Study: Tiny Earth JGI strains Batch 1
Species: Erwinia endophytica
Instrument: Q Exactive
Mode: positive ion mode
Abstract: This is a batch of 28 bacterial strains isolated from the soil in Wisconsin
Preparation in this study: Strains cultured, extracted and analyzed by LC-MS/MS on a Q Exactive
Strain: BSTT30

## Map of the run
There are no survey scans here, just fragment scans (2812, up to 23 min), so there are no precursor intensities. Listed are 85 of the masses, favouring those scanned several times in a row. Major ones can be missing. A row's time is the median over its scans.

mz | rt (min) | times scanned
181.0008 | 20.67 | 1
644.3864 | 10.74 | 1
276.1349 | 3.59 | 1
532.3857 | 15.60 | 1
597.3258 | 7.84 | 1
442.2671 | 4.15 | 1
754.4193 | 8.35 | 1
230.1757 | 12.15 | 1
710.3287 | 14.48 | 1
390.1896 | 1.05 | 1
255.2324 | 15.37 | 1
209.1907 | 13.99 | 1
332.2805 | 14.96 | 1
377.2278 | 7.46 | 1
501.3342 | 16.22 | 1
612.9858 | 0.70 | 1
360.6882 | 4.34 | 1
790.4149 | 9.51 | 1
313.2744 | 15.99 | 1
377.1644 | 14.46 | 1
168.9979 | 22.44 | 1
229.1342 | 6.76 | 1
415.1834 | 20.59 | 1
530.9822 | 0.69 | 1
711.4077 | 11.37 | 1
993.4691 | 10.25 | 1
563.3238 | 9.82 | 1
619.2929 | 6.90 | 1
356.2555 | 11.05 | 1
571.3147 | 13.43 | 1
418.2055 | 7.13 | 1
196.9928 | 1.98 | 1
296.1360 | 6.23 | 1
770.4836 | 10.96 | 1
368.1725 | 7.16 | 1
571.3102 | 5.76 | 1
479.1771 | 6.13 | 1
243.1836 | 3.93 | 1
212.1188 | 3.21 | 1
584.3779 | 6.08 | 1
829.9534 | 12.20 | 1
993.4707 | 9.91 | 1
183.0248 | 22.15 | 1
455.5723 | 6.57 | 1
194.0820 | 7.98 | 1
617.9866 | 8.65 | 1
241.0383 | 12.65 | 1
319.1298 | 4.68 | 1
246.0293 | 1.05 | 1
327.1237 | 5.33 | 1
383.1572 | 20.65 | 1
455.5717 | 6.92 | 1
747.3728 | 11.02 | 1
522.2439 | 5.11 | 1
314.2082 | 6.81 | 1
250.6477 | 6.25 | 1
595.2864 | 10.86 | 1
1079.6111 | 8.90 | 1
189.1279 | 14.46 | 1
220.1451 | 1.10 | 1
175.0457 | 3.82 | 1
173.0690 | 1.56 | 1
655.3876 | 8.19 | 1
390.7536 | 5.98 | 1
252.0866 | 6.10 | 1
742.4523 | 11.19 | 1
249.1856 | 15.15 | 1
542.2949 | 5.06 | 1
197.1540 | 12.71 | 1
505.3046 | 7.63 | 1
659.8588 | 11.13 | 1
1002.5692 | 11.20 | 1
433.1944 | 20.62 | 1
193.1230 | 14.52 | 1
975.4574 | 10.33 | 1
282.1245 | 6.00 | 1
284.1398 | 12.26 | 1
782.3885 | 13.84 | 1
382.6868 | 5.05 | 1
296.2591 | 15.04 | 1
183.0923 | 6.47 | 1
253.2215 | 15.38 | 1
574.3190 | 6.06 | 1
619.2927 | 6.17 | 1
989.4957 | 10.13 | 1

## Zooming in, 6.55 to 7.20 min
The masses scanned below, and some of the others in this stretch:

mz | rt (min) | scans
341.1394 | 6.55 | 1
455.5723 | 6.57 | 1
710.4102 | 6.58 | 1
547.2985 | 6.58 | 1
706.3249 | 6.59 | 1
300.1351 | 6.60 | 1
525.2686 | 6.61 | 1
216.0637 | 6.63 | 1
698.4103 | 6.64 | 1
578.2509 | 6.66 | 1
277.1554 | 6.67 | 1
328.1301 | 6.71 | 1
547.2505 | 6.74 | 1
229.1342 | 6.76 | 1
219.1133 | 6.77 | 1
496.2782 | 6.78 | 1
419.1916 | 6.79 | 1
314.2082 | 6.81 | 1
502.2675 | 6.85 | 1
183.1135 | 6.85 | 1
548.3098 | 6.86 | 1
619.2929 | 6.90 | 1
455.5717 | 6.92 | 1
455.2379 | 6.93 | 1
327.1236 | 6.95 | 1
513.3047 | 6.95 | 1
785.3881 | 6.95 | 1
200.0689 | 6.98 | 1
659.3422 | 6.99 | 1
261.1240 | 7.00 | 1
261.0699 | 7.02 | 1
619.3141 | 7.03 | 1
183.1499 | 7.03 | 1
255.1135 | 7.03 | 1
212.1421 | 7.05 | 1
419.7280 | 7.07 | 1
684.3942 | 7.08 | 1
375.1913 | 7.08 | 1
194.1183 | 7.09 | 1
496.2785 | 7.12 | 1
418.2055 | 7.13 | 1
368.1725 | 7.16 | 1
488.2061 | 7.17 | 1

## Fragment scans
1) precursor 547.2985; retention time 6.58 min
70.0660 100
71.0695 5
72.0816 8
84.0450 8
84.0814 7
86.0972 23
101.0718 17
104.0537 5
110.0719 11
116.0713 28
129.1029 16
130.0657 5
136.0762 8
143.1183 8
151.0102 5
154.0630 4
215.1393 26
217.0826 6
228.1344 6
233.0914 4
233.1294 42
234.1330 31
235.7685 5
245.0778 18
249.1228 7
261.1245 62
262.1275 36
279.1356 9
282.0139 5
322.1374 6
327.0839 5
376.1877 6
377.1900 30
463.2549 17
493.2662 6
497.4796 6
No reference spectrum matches. No formula scored well. Fragments with one fitting formula: 143.1183 C7H15N2O+, 136.0762 C8H10NO+, 130.0657 C9H8N+, 129.1029 C6H13N2O+, 116.0713 C5H10NO2+, 110.0719 C5H8N3+, 86.0972 C5H12N+, 84.0814 C5H10N+, 84.0450 C4H6NO+.

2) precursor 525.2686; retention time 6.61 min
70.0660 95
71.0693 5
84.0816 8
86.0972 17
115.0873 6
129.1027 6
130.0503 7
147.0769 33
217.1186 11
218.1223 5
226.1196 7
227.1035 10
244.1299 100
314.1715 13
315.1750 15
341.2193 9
Ion C23H37N6O8+, likely [M+H]+ of C23H36N6O8; structure open.
Possible structures for C23H36N6O8 [M+H]+ (probability): 9% CC(C)CC(NC(=O)CNC(=O)C1CCC(=O)N1)C(=O)N1CCCC1C(=O)NC(CCC(N)=O)C(=O)O (in silico); 4% CCC(C)C(NC(=O)CNC(=O)C1CCC(=O)N1)C(=O)N1CCCC1C(=O)NC(CCC(N)=O)C(=O)O (in silico); 87% something else
Assigned peaks: 70.0660 C4H8N+; 84.0816 C5H10N+; 86.0972 C5H12N+; 115.0873 C5H11N2O+; 129.1027 C6H13N2O+; 130.0503 C5H8NO3+; 147.0769 C5H11N2O3+; 217.1186 C9H17N2O4+; 226.1196 C10H16N3O3+; 227.1035 C10H15N2O4+; 244.1299 C10H18N3O4+; 314.1715 C14H24N3O5+; 341.2193 C16H29N4O4+

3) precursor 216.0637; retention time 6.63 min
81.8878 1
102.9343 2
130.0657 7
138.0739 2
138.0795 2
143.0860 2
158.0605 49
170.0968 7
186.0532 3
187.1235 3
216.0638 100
Ion C10H11NNaO3+, likely [M+Na]+ of C10H11NO3; structure open.
Assigned peaks: 130.0657 C9H8N+; 158.0605 C10H8NO+; 186.0532 C9H9NNaO2+; 216.0638 precursor

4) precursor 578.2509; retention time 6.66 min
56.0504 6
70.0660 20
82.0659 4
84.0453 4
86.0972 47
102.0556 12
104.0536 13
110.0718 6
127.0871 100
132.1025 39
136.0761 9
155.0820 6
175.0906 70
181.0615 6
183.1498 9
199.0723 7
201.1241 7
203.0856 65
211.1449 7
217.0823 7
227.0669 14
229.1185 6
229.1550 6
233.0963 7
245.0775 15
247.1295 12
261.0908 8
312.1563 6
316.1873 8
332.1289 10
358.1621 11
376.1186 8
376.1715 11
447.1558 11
Ion C23H40N5O10S+, likely [M+H]+ of C23H39N5O10S; structure open.
Possible structures for C23H39N5O10S [M+H]+ (probability): 10% CCC(C)C(NC(=O)C(CC(=O)O)NC(=O)C(CCC(=O)O)NC(=O)C(CCSC)NC(=O)C(C)N)C(=O)O (in silico); 90% something else
Assigned peaks: 56.0504 C3H6N+; 70.0660 C4H8N+; 82.0659 C5H8N+; 84.0453 C4H6NO+; 86.0972 C5H12N+; 102.0556 C4H8NO2+; 104.0536 C4H10NS+; 110.0718 C5H8N3+; 127.0871 C6H11N2O+; 132.1025 C6H14NO2+; 136.0761 C8H10NO+; 155.0820 C7H11N2O2+; 175.0906 C7H15N2OS+; 181.0615 C8H9N2O3+; 183.1498 C10H19N2O+; 199.0723 C8H11N2O4+; 201.1241 C9H17N2O3+; 211.1449 C11H19N2O2+; 217.0823 C8H13N2O5+; 227.0669 C9H11N2O5+; 229.1185 C10H17N2O4+; 229.1550 C11H21N2O3+; 245.0775 C9H13N2O6+; 247.1295 C10H19N2O5+; 261.0908 C10H17N2O4S+; 312.1563 C14H22N3O5+; 316.1873 C14H26N3O5+; 332.1289 C13H22N3O5S+; 358.1621 C15H24N3O7+; 376.1186 C14H22N3O7S+; 447.1558 C17H27N4O8S+

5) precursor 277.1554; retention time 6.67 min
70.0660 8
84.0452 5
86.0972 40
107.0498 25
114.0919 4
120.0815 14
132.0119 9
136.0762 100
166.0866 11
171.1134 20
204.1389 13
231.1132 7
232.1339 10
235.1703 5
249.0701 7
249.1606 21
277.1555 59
Ion formula C15H21N2O3+; adduct and structure open.
Possible structures (probability): 16% Cyclo(Tyr-Leu), CC(C)CC1NC(=O)C(Cc2ccc(O)cc2)NC1=O as [M+H]+; 16% CCC(C)C1NC(=O)C(Cc2ccc(O)cc2)NC1=O as [M+H]+; 3% H-Leu-Tyr-OH, CC(C)CC(N)C(=O)NC(Cc1ccc(O)cc1)C(=O)O as [M+H-H2O]+; 65% something else
Assigned peaks: 70.0660 C4H8N+; 84.0452 C4H6NO+; 86.0972 C5H12N+; 107.0498 C7H7O+; 114.0919 C6H12NO+; 120.0815 C8H10N+; 136.0762 C8H10NO+; 166.0866 C9H12NO2+; 171.1134 C8H15N2O2+; 204.1389 C13H18NO+; 231.1132 C13H15N2O2+; 232.1339 C14H18NO2+; 249.1606 C14H21N2O2+; 277.1555 precursor

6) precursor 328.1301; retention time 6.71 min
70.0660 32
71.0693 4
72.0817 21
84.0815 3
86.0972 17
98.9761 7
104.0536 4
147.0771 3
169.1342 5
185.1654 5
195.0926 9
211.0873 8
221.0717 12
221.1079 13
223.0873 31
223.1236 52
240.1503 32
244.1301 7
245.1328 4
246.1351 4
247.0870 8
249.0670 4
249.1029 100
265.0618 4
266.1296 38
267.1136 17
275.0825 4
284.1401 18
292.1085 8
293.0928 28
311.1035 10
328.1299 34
Ion C17H18N3O4+, likely [M+H]+ of C17H17N3O4; structure open.
Assigned peaks: 70.0660 C4H8N+; 72.0817 C4H10N+; 86.0972 C5H12N+; 195.0926 C13H11N2+; 211.0873 C13H11N2O+; 221.0717 C14H9N2O+; 221.1079 C15H13N2+; 223.0873 C14H11N2O+; 223.1236 C15H15N2+; 240.1503 C15H18N3+; 247.0870 C16H11N2O+; 249.1029 C16H13N2O+; 265.0618 C15H9N2O3+; 266.1296 C16H16N3O+; 267.1136 C16H15N2O2+; 275.0825 C17H11N2O2+; 284.1401 C16H18N3O2+; 292.1085 C17H14N3O2+; 293.0928 C17H13N2O3+; 311.1035 C17H15N2O4+; 328.1299 precursor

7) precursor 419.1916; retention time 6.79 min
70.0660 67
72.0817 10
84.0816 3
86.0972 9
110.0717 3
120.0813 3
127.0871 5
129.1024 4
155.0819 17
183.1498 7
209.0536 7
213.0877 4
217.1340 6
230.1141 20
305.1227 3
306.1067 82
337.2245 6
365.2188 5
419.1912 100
Ion C18H28N4NaO6+, likely [M+Na]+ of C18H28N4O6; structure open.
Assigned peaks: 70.0660 C4H8N+; 72.0817 C4H10N+; 86.0972 C5H12N+; 120.0813 C8H10N+; 127.0871 C6H11N2O+; 129.1024 C6H13N2O+; 155.0819 C7H11N2O2+; 183.1498 C10H19N2O+; 209.0536 C7H10N2NaO4+; 213.0877 C9H13N2O4+; 217.1340 C13H17N2O+; 230.1141 C9H16N3O4+; 306.1067 C12H17N3NaO5+; 419.1912 precursor

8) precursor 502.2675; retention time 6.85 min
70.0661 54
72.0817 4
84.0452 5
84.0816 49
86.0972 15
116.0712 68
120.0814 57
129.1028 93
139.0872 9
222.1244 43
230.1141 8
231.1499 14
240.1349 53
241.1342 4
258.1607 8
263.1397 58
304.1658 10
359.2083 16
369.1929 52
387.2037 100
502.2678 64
Ion C25H36N5O6+, likely [M+H]+ of C25H35N5O6; structure open.
Possible structures for C25H35N5O6 [M+H]+ (probability): 20% NCCCCC(NC(=O)C1CCC(=O)N1)C(=O)NC(Cc1ccccc1)C(=O)N1CCCC1C(=O)O (in silico); 80% something else
Assigned peaks: 70.0661 C4H8N+; 72.0817 C4H10N+; 84.0452 C4H6NO+; 84.0816 C5H10N+; 86.0972 C5H12N+; 116.0712 C5H10NO2+; 120.0814 C8H10N+; 129.1028 C6H13N2O+; 139.0872 C7H11N2O+; 222.1244 C11H16N3O2+; 230.1141 C9H16N3O4+; 231.1499 C14H19N2O+; 240.1349 C11H18N3O3+; 258.1607 C15H20N3O+; 263.1397 C14H19N2O3+; 304.1658 C16H22N3O3+; 359.2083 C19H27N4O3+; 369.1929 C20H25N4O3+; 387.2037 C20H27N4O4+; 502.2678 precursor

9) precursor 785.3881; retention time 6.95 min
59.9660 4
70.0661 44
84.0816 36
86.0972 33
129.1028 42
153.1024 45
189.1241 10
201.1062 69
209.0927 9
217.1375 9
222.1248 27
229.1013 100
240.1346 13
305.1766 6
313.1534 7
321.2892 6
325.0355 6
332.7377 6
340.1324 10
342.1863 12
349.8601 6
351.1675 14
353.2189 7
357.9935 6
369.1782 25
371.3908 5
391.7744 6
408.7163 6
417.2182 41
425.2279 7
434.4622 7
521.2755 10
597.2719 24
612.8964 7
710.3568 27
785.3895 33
Ion C34H57N8O11S+, likely [M+H]+ of C34H56N8O11S; structure open.
Assigned peaks: 70.0661 C4H8N+; 84.0816 C5H10N+; 86.0972 C5H12N+; 129.1028 C6H13N2O+; 153.1024 C8H13N2O+; 189.1241 C8H17N2O3+; 217.1375 C10H21N2OS+; 222.1248 C11H16N3O2+; 240.1346 C11H18N3O3+; 313.1534 C14H17N8O+; 351.1675 C16H23N4O5+; 369.1782 C16H25N4O6+; 371.3908 C24H51O2+; 710.3568 C32H52N7O9S+; 785.3895 precursor

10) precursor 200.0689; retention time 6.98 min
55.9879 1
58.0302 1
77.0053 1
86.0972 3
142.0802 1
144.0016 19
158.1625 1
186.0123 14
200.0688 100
Ion formula C10H11NNaO2+; adduct and structure open. This ion alone may not settle the call.

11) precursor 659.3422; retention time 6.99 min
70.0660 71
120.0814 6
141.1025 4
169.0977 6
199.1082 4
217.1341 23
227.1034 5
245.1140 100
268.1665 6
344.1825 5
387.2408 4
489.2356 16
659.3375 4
[M+H]+ of C32H46N6O9; a weak lead is CC(NC(=O)C(N)C(C)C)C(=O)N1CCCC1C(=O)NC(Cc1ccccc1)C(=O)N1CCCC1C(=O)NC(CCC(=O)O)C(=O)O or something close to it.
Possible structures for C32H46N6O9 [M+H]+ (probability): 43% CC(NC(=O)C(N)C(C)C)C(=O)N1CCCC1C(=O)NC(Cc1ccccc1)C(=O)N1CCCC1C(=O)NC(CCC(=O)O)C(=O)O; 57% something else
Assigned peaks: 70.0660 C4H8N+; 120.0814 C8H10N+; 141.1025 C7H13N2O+; 169.0977 C8H13N2O2+; 217.1341 C13H17N2O+; 227.1034 C10H15N2O4+; 245.1140 C10H17N2O5+; 268.1665 C13H22N3O3+; 344.1825 C15H26N3O6+; 387.2408 C21H31N4O3+; 489.2356 C24H33N4O7+; 659.3375 precursor

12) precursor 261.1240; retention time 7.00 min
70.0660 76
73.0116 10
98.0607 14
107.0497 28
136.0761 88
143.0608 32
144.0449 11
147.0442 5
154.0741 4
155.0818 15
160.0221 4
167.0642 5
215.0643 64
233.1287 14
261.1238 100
[M+H]+ of C14H16N2O3; probably cyclo(tyrosyl-prolyl), O=C1NC(Cc2ccc(O)cc2)C(=O)N2CCCC12 or a near isomer. Class: Carboxylic acids and derivatives.
Assigned peaks: 70.0660 C4H8N+; 98.0607 C5H8NO+; 107.0497 C7H7O+; 136.0761 C8H10NO+; 143.0608 C9H7N2+; 144.0449 C9H6NO+; 147.0442 C9H7O2+; 155.0818 C7H11N2O2+; 233.1287 C13H17N2O2+; 261.1238 precursor

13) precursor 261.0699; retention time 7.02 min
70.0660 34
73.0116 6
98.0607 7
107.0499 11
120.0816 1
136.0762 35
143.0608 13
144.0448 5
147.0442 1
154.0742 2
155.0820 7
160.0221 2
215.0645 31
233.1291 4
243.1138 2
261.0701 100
Ion C13H13N2O2S+, likely [M+H]+ of C13H12N2O2S; structure open.
Assigned peaks: 70.0660 C4H8N+; 73.0116 C3H5S+; 98.0607 C5H8NO+; 107.0499 C7H7O+; 120.0816 C8H10N+; 136.0762 C8H10NO+; 143.0608 C9H7N2+; 144.0448 C9H6NO+; 160.0221 C9H6NS+; 215.0645 C12H11N2S+; 261.0701 precursor

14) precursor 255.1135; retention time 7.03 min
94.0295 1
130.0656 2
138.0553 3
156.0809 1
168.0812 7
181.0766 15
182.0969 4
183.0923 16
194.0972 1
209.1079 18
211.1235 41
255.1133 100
Ion C15H15N2O2+, likely [M+H]+ of C15H14N2O2; structure open.
Assigned peaks: 138.0553 C7H8NO2+; 168.0812 C12H10N+; 181.0766 C12H9N2+; 182.0969 C13H12N+; 183.0923 C12H11N2+; 209.1079 C14H13N2+; 211.1235 C14H15N2+; 255.1133 precursor

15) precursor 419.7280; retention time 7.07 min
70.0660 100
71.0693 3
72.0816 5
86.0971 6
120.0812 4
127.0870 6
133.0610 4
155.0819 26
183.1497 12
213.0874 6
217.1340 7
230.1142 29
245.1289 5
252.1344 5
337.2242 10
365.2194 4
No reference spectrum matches. No formula scored well. Fragments with one fitting formula: 155.0819 C7H11N2O2+, 127.0870 C6H11N2O+, 86.0971 C5H12N+.

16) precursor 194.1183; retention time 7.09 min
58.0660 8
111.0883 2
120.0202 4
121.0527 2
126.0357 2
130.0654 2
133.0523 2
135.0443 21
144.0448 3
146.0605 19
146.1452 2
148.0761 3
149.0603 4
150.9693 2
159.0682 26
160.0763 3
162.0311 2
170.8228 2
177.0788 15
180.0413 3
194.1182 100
Tentative composition C11H16NO2+.
Assigned peaks: 58.0660 C3H8N+; 120.0202 C7H4O2+•; 130.0654 C9H8N+; 135.0443 C8H7O2+; 146.0605 C9H8NO+; 148.0761 C9H10NO+; 149.0603 C9H9O2+; 160.0763 C10H10NO+; 194.1182 precursor

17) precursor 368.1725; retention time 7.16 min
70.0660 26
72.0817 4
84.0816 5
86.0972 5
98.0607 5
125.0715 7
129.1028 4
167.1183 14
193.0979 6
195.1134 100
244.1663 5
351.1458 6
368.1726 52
Tentative composition C19H22N5O3+.
Assigned peaks: 70.0660 C4H8N+; 84.0816 C5H10N+; 86.0972 C5H12N+; 98.0607 C5H8NO+; 125.0715 C6H9N2O+; 167.1183 C9H15N2O+; 193.0979 C10H13N2O2+; 195.1134 C10H15N2O2+; 351.1458 C19H19N4O3+; 368.1726 precursor

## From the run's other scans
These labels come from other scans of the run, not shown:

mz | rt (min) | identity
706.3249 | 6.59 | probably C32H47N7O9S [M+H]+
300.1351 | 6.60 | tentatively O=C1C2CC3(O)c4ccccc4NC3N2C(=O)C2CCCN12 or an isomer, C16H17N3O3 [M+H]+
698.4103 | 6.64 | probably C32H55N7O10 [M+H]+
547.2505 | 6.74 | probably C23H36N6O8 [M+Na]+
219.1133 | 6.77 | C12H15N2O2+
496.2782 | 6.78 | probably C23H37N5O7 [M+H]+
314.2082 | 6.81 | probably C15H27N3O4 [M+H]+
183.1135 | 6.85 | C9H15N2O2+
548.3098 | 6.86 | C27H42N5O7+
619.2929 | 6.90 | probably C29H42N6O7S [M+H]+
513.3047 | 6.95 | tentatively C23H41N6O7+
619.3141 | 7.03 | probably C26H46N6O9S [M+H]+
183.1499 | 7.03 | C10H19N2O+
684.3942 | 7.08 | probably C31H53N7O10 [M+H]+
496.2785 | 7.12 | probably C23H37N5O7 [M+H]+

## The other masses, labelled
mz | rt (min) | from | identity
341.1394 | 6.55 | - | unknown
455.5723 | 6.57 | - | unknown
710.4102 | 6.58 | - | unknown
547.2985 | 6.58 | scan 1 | unknown
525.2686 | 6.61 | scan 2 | probably C23H36N6O8 [M+H]+
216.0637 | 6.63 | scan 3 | probably C10H11NO3 [M+Na]+
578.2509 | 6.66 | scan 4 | probably C23H39N5O10S [M+H]+
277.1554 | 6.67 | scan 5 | C15H21N2O3+
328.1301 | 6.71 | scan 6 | probably C17H17N3O4 [M+H]+
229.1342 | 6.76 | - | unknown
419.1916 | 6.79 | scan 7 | probably C18H28N4O6 [M+Na]+
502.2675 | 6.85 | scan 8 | probably C25H35N5O6 [M+H]+
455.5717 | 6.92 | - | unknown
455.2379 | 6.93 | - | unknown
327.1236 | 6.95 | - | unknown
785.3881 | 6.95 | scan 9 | probably C34H56N8O11S [M+H]+
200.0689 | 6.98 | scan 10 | probably C10H11NNaO2+
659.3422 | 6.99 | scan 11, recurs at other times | tentatively CC(NC(=O)C(N)C(C)C)C(=O)N1CCCC1C(=O)NC(Cc1ccccc1)C(=O)N1CCCC1C(=O)NC(CCC(=O)O)C(=O)O or an isomer, C32H46N6O9 [M+H]+ (perhaps background, or a peak's tail)
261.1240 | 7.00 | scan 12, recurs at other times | likely cyclo(tyrosyl-prolyl) or an isomer, C14H16N2O3 [M+H]+ (perhaps background, or a peak's tail)
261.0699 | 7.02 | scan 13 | probably C13H12N2O2S [M+H]+
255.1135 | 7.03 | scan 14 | probably C15H14N2O2 [M+H]+
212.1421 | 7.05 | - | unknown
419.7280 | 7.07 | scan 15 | unknown
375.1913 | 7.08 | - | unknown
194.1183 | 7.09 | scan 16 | tentatively C11H16NO2+
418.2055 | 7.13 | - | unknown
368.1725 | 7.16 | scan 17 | tentatively C19H22N5O3+
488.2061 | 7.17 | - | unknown